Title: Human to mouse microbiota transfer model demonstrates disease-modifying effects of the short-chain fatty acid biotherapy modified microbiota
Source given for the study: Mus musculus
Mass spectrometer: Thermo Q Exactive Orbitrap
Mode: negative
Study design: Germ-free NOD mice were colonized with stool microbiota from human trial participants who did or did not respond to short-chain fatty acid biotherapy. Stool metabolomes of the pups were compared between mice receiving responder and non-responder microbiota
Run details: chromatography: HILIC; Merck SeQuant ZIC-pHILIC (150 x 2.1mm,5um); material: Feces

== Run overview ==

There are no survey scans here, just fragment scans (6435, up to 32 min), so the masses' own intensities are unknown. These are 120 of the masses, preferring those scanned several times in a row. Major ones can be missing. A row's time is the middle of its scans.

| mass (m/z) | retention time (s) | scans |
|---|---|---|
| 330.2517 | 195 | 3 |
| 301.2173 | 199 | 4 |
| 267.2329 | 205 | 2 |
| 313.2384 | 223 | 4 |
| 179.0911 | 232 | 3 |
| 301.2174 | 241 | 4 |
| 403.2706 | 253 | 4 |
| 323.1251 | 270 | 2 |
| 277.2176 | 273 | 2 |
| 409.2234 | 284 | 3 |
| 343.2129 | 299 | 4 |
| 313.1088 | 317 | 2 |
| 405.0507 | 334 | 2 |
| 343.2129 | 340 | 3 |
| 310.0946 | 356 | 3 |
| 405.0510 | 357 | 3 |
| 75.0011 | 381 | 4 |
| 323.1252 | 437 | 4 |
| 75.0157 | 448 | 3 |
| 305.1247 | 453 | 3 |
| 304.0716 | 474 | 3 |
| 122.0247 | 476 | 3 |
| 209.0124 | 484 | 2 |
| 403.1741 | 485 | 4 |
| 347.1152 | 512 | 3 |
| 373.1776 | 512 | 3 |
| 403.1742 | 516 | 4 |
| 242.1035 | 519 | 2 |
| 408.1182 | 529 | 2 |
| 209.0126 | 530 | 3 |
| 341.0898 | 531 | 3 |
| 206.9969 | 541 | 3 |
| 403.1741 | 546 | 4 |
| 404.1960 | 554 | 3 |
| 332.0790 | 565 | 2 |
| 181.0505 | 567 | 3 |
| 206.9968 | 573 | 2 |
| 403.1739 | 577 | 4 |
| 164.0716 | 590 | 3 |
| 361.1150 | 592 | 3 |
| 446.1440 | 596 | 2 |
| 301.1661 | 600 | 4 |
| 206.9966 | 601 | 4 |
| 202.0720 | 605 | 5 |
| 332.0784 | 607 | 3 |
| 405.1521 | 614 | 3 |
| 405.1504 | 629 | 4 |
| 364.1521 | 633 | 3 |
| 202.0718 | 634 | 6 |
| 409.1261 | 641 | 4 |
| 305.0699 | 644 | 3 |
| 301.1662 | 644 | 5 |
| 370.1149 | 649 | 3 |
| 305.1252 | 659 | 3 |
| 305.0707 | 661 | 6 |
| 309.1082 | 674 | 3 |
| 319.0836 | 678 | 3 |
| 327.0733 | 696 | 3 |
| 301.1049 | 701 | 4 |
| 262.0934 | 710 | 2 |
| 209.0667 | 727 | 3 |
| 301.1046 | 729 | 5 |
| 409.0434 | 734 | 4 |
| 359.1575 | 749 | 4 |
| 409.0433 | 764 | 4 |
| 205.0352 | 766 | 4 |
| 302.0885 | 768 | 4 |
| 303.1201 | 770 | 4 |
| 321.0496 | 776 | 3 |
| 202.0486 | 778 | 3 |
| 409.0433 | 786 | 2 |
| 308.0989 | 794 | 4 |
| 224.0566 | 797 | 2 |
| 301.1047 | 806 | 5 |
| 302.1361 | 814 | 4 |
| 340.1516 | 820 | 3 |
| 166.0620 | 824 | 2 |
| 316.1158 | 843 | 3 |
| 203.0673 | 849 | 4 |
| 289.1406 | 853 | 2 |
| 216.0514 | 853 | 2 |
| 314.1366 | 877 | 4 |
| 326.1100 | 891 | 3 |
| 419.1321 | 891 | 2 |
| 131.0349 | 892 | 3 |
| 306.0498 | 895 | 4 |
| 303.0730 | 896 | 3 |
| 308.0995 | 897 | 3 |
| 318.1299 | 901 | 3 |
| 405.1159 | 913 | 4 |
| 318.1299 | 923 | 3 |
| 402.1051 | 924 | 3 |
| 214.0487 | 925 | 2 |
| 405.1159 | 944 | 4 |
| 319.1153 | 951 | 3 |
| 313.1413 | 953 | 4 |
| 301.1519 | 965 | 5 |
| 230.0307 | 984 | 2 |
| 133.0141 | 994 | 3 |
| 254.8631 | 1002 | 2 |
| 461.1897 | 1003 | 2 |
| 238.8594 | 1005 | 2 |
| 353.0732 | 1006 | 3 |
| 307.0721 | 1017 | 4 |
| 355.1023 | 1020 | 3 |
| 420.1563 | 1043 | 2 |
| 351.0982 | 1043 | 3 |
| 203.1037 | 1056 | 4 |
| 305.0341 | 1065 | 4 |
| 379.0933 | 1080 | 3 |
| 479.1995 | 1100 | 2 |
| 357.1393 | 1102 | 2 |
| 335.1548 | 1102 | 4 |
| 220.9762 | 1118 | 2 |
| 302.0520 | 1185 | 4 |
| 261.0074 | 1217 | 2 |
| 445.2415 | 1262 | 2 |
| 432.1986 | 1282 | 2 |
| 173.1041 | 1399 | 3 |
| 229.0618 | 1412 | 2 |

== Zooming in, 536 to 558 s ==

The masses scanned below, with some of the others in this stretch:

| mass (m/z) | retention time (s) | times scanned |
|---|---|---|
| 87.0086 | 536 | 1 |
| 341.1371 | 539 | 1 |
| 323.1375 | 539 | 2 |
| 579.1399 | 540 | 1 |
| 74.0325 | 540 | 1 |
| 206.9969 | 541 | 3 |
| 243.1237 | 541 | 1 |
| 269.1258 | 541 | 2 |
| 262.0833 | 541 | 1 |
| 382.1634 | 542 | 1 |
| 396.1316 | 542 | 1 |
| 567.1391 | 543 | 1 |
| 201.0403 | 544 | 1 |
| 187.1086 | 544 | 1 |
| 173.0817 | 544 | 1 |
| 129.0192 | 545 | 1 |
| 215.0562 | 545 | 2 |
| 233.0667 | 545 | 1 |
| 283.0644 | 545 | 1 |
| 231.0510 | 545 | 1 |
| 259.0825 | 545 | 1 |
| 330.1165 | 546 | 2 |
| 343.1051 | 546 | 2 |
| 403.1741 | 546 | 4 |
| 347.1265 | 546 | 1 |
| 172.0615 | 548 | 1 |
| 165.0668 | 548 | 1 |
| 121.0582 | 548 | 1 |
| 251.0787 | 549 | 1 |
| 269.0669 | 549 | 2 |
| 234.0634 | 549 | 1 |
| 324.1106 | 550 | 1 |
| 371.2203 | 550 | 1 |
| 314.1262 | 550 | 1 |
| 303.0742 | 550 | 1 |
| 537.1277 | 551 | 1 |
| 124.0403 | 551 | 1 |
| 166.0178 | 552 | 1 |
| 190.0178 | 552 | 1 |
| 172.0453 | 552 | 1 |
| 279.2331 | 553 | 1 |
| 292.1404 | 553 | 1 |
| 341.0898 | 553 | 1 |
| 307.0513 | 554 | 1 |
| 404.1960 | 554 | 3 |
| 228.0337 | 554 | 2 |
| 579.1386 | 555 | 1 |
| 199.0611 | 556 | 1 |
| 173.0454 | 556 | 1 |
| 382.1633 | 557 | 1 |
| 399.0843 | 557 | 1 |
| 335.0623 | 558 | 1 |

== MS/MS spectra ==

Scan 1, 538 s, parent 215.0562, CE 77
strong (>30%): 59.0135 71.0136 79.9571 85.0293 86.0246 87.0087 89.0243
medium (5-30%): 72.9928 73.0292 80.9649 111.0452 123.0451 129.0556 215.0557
C9H11O6-; most likely C9H12O6 as [M-H]-. No structure assigned. Estimated probability 0.94.
Peak formulas, by exact mass:
m/z 59.0135 C2H3O2- (loss of C7H8O4)
m/z 71.0136 C3H3O2- (loss of C6H8O4)
m/z 72.9928 C2HO3- (loss of C7H10O3)
m/z 73.0292 C3H5O2- (loss of C6H6O4)
m/z 85.0293 C4H5O2- (loss of C5H6O4)
m/z 87.0087 C3H3O3- (loss of C6H8O3)
m/z 89.0243 C3H5O3- (loss of C6H6O3)
m/z 111.0452 C6H7O2- (loss of C3H4O4)
m/z 123.0451 C7H7O2- (loss of C2H4O4)
m/z 129.0556 C6H9O3- (loss of C3H2O3)
m/z 215.0557 precursor

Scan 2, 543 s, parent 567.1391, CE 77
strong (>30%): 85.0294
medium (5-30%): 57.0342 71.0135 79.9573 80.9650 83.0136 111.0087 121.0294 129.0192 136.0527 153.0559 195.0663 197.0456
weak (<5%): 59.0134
Fragments with one fitting formula: 153.0559 C8H9O3-, 129.0192 C5H5O4-, 111.0087 C5H3O3-, 85.0294 C4H5O2-, 83.0136 C4H3O2-, 71.0135 C3H3O2-, 57.0342 C3H5O-. Tentative formulas, best first: C22H31O15S- 0.14. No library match.

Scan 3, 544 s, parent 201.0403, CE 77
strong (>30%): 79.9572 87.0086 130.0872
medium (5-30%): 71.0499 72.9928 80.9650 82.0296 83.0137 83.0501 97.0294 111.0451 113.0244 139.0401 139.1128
The ion is C8H9O6-. Estimated probability 0.97.
Peak formulas, by exact mass:
m/z 71.0499 C4H7O- (loss of C4H2O5)
m/z 72.9928 C2HO3- (loss of C6H8O3)
m/z 83.0137 C4H3O2- (loss of C4H6O4)
m/z 83.0501 C5H7O- (loss of C3H2O5)
m/z 87.0086 C3H3O3- (loss of C5H6O3)
m/z 97.0294 C5H5O2- (loss of C3H4O4)
m/z 111.0451 C6H7O2- (loss of C2H2O4)
m/z 113.0244 C5H5O3- (loss of C3H4O3)
m/z 139.0401 C7H7O3- (loss of CH2O3)

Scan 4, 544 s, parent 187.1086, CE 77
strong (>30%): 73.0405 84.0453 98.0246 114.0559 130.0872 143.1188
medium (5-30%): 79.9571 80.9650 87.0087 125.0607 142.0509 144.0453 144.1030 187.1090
C8H15N2O3-; most likely C8H16N2O3 as [M-H]-. No structure assigned. Estimated probability 1.00. Class: Carboxylic acids and derivatives.
Structure candidates for C8H16N2O3 [M-H]-, most likely first:
Gly-Leu, CC(C)CC(NC(=O)CN)C(=O)O 0.44
Gly-Ile, CCC(C)C(NC(=O)CN)C(=O)O 0.13
something else 0.43
Peak formulas, by exact mass:
m/z 73.0405 C2H5N2O- (loss of C6H10O2)
m/z 84.0453 C4H6NO- (loss of C4H9NO2)
m/z 87.0087 C3H3O3- (loss of C5H12N2)
m/z 98.0246 C4H4NO2- (loss of C4H11NO)
m/z 114.0559 C5H8NO2- (loss of C3H7NO)
m/z 125.0607 C7H9O2- (loss of CH6N2O)
m/z 130.0872 C6H12NO2- (loss of C2H3NO)
m/z 142.0509 C6H8NO3- (loss of C2H7N)
m/z 143.1188 C7H15N2O- (loss of CO2)
m/z 144.1030 C7H14NO2- (loss of HNCO)
m/z 187.1090 precursor

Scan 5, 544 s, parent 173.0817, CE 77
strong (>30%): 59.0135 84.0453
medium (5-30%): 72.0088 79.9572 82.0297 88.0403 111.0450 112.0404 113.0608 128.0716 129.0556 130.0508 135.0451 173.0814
The ion is C8H13O4-. Estimated probability 0.92.
Peak formulas, by exact mass:
m/z 59.0135 C2H3O2- (loss of C6H10O2)
m/z 111.0450 C6H7O2- (loss of C2H6O2)
m/z 113.0608 C6H9O2- (loss of C2H4O2)
m/z 129.0556 C6H9O3- (loss of C2H4O)
m/z 173.0814 precursor

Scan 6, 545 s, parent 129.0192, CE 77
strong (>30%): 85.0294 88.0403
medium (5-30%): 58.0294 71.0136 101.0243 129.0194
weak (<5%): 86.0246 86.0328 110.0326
The ion is C5H5O4-.

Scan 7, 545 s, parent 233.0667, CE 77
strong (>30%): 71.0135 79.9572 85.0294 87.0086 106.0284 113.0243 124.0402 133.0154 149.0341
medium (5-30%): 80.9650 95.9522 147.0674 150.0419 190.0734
Tentative composition C9H13O7-. Some main peaks are unassigned, so the spectrum may be mixed.

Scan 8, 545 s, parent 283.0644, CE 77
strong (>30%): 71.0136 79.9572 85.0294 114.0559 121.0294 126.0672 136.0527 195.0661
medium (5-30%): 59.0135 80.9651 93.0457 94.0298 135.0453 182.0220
Fragments with one fitting formula: 126.0672 C5H8N3O-, 93.0457 C5H5N2-, 85.0294 C4H5O2-, 71.0136 C3H3O2-, 59.0135 C2H3O2-. No confident formula. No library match. The spectrum may be mixed.

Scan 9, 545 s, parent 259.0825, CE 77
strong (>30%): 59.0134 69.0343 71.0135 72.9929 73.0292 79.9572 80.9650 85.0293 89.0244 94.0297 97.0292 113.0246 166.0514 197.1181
The ion is C11H15O7-. Estimated probability 0.95.
Peak formulas, by exact mass:
m/z 59.0134 C2H3O2-
m/z 69.0343 C4H5O- (loss of C7H10O6)
m/z 71.0135 C3H3O2- (loss of C8H12O5)
m/z 72.9929 C2HO3- (loss of C9H14O4)
m/z 73.0292 C3H5O2- (loss of C8H10O5)
m/z 85.0293 C4H5O2- (loss of C7H10O5)
m/z 89.0244 C3H5O3- (loss of C8H10O4)
m/z 97.0292 C5H5O2- (loss of C6H10O5)
m/z 113.0246 C5H5O3- (loss of C6H10O4)

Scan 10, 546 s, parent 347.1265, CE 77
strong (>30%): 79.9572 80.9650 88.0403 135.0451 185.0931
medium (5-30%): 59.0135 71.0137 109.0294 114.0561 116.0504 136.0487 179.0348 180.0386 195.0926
Fragments with one fitting formula: 116.0504 C8H6N-, 114.0561 C5H8NO2-, 109.0294 C6H5O2-, 88.0403 C3H6NO2-, 71.0137 C3H3O2-, 59.0135 C2H3O2-. No confident formula. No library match. The spectrum may be mixed.

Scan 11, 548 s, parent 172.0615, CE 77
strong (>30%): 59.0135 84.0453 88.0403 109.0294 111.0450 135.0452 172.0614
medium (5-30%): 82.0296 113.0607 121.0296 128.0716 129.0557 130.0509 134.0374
The ion is C7H10NO4-. Estimated probability 0.99.
Peak formulas, by exact mass:
m/z 59.0135 C2H3O2- (loss of C5H7NO2)
m/z 82.0296 C4H4NO- (loss of C3H6O3)
m/z 84.0453 C4H6NO- (loss of C3H4O3)
m/z 88.0403 C3H6NO2- (loss of C4H4O2)
m/z 109.0294 C6H5O2- (loss of CH5NO2)
m/z 111.0450 C6H7O2- (loss of CH3NO2)
m/z 113.0607 C6H9O2- (loss of CHNO2)
m/z 128.0716 C6H10NO2- (loss of CO2)
m/z 129.0557 C6H9O3- (loss of HNCO)
m/z 130.0509 C5H8NO3- (loss of C2H2O)
m/z 172.0614 precursor

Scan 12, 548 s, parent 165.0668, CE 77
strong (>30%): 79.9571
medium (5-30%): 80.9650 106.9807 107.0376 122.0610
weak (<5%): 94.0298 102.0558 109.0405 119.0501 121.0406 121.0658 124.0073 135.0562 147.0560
Tentative composition C8H9N2O2-. Some main peaks are unassigned, so the spectrum may be mixed.

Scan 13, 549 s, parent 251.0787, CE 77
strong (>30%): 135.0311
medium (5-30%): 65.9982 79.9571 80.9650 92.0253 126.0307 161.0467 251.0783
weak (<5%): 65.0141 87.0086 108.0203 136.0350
[M-H]- of Deoxyinosine (C10H12N4O4); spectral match. OCC1OC(n2cnc3c(O)ncnc32)CC1O.
Peak formulas, by exact mass:
m/z 92.0253 C4H2N3- (loss of C6H9NO4)
m/z 108.0203 C4H2N3O- (loss of C6H9NO3)
m/z 126.0307 C4H4N3O2- (loss of C6H7NO2)
m/z 135.0311 C5H3N4O- (piece *n1cnc2c(O)ncnc21)
m/z 161.0467 C7H5N4O- (loss of C3H6O3)
m/z 251.0783 precursor

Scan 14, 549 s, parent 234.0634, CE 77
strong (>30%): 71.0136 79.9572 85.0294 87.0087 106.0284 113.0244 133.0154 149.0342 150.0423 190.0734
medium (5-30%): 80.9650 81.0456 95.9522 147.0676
Losses from the precursor: CO2 to 190.0734. Tentative formulas, best first: C9H8N5O3- 0.82. If right, neutral C9H9N5O3, [M-H]-. If C9H8N5O3-: assigned product ions: 190.0734 C8H8N5O-, 150.0423 C5H4N5O-, 147.0676 C7H7N4-, 113.0244 C5H5O3-, 87.0087 C3H3O3-, 85.0294 C4H5O2-, 81.0456 C4H5N2-, 71.0136 C3H3O2-. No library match.

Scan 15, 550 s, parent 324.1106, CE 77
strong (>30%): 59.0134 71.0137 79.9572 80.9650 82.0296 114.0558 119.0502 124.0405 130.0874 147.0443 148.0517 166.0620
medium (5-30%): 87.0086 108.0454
Fragments with one fitting formula: 130.0874 C6H12NO2-, 124.0405 C6H6NO2-, 114.0558 C5H8NO2-, 108.0454 C6H6NO-, 87.0086 C3H3O3-, 82.0296 C4H4NO-, 71.0137 C3H3O2-, 59.0134 C2H3O2-. No confident formula. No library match.

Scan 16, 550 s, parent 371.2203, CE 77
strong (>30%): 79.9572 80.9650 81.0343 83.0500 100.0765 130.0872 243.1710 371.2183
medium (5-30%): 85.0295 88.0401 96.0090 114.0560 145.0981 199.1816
The ion is C18H31N2O6-. Estimated probability 0.98.
Peak formulas, by exact mass:
m/z 81.0343 C5H5O-
m/z 83.0500 C5H7O-
m/z 85.0295 C4H5O2-
m/z 88.0401 C3H6NO2-
m/z 96.0090 C4H2NO2-
m/z 100.0765 C5H10NO-
m/z 114.0560 C5H8NO2-
m/z 130.0872 C6H12NO2-
m/z 145.0981 C6H13N2O2-
m/z 199.1816 C11H23N2O- (loss of C7H8O5)
m/z 243.1710 C12H23N2O3- (loss of C6H8O3)
m/z 371.2183 precursor

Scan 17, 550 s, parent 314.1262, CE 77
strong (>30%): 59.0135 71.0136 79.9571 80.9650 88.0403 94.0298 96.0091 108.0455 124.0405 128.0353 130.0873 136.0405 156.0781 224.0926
Fragments with one fitting formula: 130.0873 C6H12NO2-, 128.0353 C5H6NO3-, 124.0405 C6H6NO2-, 108.0455 C6H6NO-, 96.0091 C4H2NO2-, 94.0298 C5H4NO-, 88.0403 C3H6NO2-, 71.0136 C3H3O2-, 59.0135 C2H3O2-. No confident formula. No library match.

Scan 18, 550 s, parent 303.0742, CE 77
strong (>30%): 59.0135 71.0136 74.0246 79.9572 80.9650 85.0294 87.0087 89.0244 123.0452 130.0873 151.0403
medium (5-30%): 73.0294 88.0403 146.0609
Fragments with one fitting formula: 130.0873 C6H12NO2-, 123.0452 C7H7O2-, 89.0244 C3H5O3-, 88.0403 C3H6NO2-, 87.0087 C3H3O3-, 85.0294 C4H5O2-, 74.0246 C2H4NO2-, 73.0294 C3H5O2-, 71.0136 C3H3O2-, 59.0135 C2H3O2-. Commonly read as 89.0244 (lactate), 74.0246 (glycinate), though other structures fit. No confident formula. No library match. The spectrum may be mixed.

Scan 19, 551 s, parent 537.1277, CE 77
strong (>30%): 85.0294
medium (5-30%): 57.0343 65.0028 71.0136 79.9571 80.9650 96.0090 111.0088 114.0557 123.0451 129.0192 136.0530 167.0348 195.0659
Fragments with one fitting formula: 129.0192 C5H5O4-, 123.0451 C7H7O2-, 114.0557 C5H8NO2-, 111.0088 C5H3O3-, 96.0090 C4H2NO2-, 85.0294 C4H5O2-, 71.0136 C3H3O2-, 57.0343 C3H5O-. Tentative formulas, best first: C31H22FN2O4S- 0.41. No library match.

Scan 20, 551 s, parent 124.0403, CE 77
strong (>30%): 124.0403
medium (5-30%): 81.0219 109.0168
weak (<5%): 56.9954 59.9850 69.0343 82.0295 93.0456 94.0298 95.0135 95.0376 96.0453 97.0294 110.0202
C6H6NO2-; most likely C6H7NO2 as [M-H]-. No structure assigned. Estimated probability 0.97.
Peak formulas, by exact mass:
m/z 69.0343 C4H5O- (loss of C2HNO)
m/z 81.0219 C4H3NO-•
m/z 82.0295 C4H4NO- (loss of C2H2O)
m/z 94.0298 C5H4NO- (loss of CH2O)
m/z 95.0135 C5H3O2- (loss of CH3N)
m/z 95.0376 C5H5NO-•
m/z 96.0453 C5H6NO- (loss of CO)
m/z 97.0294 C5H5O2- (loss of HCN)
m/z 109.0168 C5H3NO2-•
m/z 124.0403 precursor

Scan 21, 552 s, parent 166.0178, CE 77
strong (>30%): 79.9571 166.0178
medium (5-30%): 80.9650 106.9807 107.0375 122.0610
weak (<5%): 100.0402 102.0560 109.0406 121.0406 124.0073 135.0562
Reads as inorganic or metal-containing ion. Estimated probability 0.80. The spectrum may be mixed.

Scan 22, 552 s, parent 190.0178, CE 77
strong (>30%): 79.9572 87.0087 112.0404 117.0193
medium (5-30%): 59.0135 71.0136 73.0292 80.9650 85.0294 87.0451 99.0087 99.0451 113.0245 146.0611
C6H8NO4S-; most likely C6H9NO4S as [M-H]-. No structure assigned. Estimated probability 0.90.
Peak formulas, by exact mass:
m/z 59.0135 C2H3O2- (loss of C4H5NO2S)
m/z 71.0136 C3H3O2- (loss of C3H5NO2S)
m/z 73.0292 C3H5O2- (loss of C3H3NO2S)
m/z 80.9650 HO3S- (loss of C6H7NO)
m/z 85.0294 C4H5O2- (loss of C2H3NO2S)
m/z 87.0087 C3H3O3- (loss of C3H5NOS)
m/z 87.0451 C4H7O2- (loss of C2HNO2S)
m/z 99.0087 C4H3O3- (loss of C2H5NOS)
m/z 99.0451 C5H7O2- (loss of CHNO2S)
m/z 112.0404 C5H6NO2- (loss of CH2O2S)
m/z 113.0245 C5H5O3- (loss of CH3NOS)
m/z 117.0193 C4H5O4- (loss of C2H3NS)

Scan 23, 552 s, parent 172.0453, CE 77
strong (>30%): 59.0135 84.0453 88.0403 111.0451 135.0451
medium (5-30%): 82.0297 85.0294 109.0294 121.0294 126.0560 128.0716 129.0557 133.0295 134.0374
Fragments with one fitting formula: 126.0560 C6H8NO2-, 111.0451 C6H7O2-, 109.0294 C6H5O2-, 88.0403 C3H6NO2-, 85.0294 C4H5O2-, 84.0453 C4H6NO-, 82.0297 C4H4NO-, 59.0135 C2H3O2-. No confident formula. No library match. The spectrum may be mixed.

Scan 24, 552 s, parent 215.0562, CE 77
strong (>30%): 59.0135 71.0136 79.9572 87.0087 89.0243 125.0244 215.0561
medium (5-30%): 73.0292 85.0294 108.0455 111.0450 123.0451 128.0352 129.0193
The ion is C9H11O6-. Estimated probability 1.00.
Peak formulas, by exact mass:
m/z 59.0135 C2H3O2- (loss of C7H8O4)
m/z 71.0136 C3H3O2- (loss of C6H8O4)
m/z 73.0292 C3H5O2- (loss of C6H6O4)
m/z 85.0294 C4H5O2- (loss of C5H6O4)
m/z 87.0087 C3H3O3- (loss of C6H8O3)
m/z 89.0243 C3H5O3- (loss of C6H6O3)
m/z 111.0450 C6H7O2- (loss of C3H4O4)
m/z 123.0451 C7H7O2- (loss of C2H4O4)
m/z 125.0244 C6H5O3- (loss of C3H6O3)
m/z 129.0193 C5H5O4- (loss of C4H6O2)
m/z 215.0561 precursor

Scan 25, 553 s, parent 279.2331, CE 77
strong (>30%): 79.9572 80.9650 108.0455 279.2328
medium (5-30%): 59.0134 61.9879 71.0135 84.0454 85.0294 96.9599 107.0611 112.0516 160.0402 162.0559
Tentative composition C18H31O2-. Some main peaks are unassigned, so the spectrum may be mixed.

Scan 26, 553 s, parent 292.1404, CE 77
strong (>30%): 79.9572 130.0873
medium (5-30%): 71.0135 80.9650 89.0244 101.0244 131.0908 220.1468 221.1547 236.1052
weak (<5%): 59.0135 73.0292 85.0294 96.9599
C12H22NO7-; most likely C12H23NO7 as [M-H]-. No structure assigned. Estimated probability 0.96.
Peak formulas, by exact mass:
m/z 59.0135 C2H3O2-
m/z 71.0135 C3H3O2-
m/z 89.0244 C3H5O3-
m/z 101.0244 C4H5O3- (loss of C8H17NO4)
m/z 130.0873 C6H12NO2- (loss of C6H10O5)

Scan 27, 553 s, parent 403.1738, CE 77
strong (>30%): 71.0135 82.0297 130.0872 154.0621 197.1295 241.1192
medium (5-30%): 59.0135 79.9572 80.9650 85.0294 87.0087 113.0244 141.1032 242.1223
Fragments with one fitting formula: 154.0621 C6H8N3O2-, 141.1032 C7H13N2O-, 130.0872 C6H12NO2-, 113.0244 C5H5O3-, 87.0087 C3H3O3-, 85.0294 C4H5O2-, 82.0297 C4H4NO-, 71.0135 C3H3O2-, 59.0135 C2H3O2-. Commonly read as 113.0244 (hexuronic acid or hexose fragment), though other structures fit. Tentative formulas, best first: C18H23N6O5- 0.11. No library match.

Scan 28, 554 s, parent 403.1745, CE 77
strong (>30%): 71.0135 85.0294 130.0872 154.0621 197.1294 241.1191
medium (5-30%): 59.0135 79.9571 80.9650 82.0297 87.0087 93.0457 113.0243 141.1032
Fragments with one fitting formula: 154.0621 C6H8N3O2-, 141.1032 C7H13N2O-, 130.0872 C6H12NO2-, 113.0243 C5H5O3-, 93.0457 C5H5N2-, 87.0087 C3H3O3-, 85.0294 C4H5O2-, 82.0297 C4H4NO-, 71.0135 C3H3O2-, 59.0135 C2H3O2-. Commonly read as 113.0243 (hexuronic acid or hexose fragment), though other structures fit. Tentative formulas, best first: C16H28N4O6P- 0.08. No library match.

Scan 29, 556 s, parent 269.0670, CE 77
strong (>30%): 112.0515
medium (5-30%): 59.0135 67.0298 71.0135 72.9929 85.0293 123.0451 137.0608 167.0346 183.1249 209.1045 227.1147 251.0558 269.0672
Fragments with one fitting formula: 137.0608 C8H9O2-, 123.0451 C7H7O2-, 112.0515 C4H6N3O-, 85.0293 C4H5O2-, 72.9929 C2HO3-, 71.0135 C3H3O2-, 67.0298 C3H3N2-, 59.0135 C2H3O2-. No confident formula. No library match. The spectrum may be mixed.

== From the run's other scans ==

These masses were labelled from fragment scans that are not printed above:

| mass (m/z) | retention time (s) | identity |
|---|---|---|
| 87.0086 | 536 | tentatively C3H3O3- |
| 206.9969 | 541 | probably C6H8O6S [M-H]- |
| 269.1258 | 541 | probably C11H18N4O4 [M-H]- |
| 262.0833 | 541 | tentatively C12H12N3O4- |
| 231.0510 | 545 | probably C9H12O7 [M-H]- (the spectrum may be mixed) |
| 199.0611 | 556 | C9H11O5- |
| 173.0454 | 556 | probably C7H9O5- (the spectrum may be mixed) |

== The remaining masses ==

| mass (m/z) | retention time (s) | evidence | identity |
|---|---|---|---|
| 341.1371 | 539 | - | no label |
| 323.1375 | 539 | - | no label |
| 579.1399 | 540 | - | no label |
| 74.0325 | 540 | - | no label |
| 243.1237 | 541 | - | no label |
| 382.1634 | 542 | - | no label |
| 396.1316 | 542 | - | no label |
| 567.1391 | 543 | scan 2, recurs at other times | no label (perhaps background, or a peak's tail) |
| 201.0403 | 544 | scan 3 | C8H9O6- |
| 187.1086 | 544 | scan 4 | probably C8H16N2O3 [M-H]- |
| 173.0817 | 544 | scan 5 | C8H13O4- |
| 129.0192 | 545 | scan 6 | probably C5H5O4- |
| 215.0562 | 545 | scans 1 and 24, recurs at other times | probably C9H12O6 [M-H]- (perhaps background, or a peak's tail) |
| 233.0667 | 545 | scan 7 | tentatively C9H13O7- (the spectrum may be mixed) |
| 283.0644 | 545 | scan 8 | no label |
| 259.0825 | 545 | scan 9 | C11H15O7- |
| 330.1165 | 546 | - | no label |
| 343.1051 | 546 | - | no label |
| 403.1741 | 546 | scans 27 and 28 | no label |
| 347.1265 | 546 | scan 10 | no label |
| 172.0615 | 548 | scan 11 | C7H10NO4- |
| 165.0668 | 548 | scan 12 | tentatively C8H9N2O2- (the spectrum may be mixed) |
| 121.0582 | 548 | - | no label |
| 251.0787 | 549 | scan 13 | putatively Deoxyinosine, C10H12N4O4 [M-H]- |
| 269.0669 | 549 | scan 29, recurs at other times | no label (perhaps background, or a peak's tail) |
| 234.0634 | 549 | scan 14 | no label |
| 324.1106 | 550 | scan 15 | no label |
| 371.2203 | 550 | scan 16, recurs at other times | C18H31N2O6- (perhaps background, or a peak's tail) |
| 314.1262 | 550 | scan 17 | no label |
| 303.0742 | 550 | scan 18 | no label |
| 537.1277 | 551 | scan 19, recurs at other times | no label (perhaps background, or a peak's tail) |
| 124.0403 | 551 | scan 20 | probably C6H7NO2 [M-H]- |
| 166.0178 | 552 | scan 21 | probably an inorganic or metal-containing ion |
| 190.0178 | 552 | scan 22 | probably C6H9NO4S [M-H]- |
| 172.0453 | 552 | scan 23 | no label |
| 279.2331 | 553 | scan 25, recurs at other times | tentatively C18H31O2- (the spectrum may be mixed) (perhaps background, or a peak's tail) |
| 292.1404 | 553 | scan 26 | probably C12H23NO7 [M-H]- |
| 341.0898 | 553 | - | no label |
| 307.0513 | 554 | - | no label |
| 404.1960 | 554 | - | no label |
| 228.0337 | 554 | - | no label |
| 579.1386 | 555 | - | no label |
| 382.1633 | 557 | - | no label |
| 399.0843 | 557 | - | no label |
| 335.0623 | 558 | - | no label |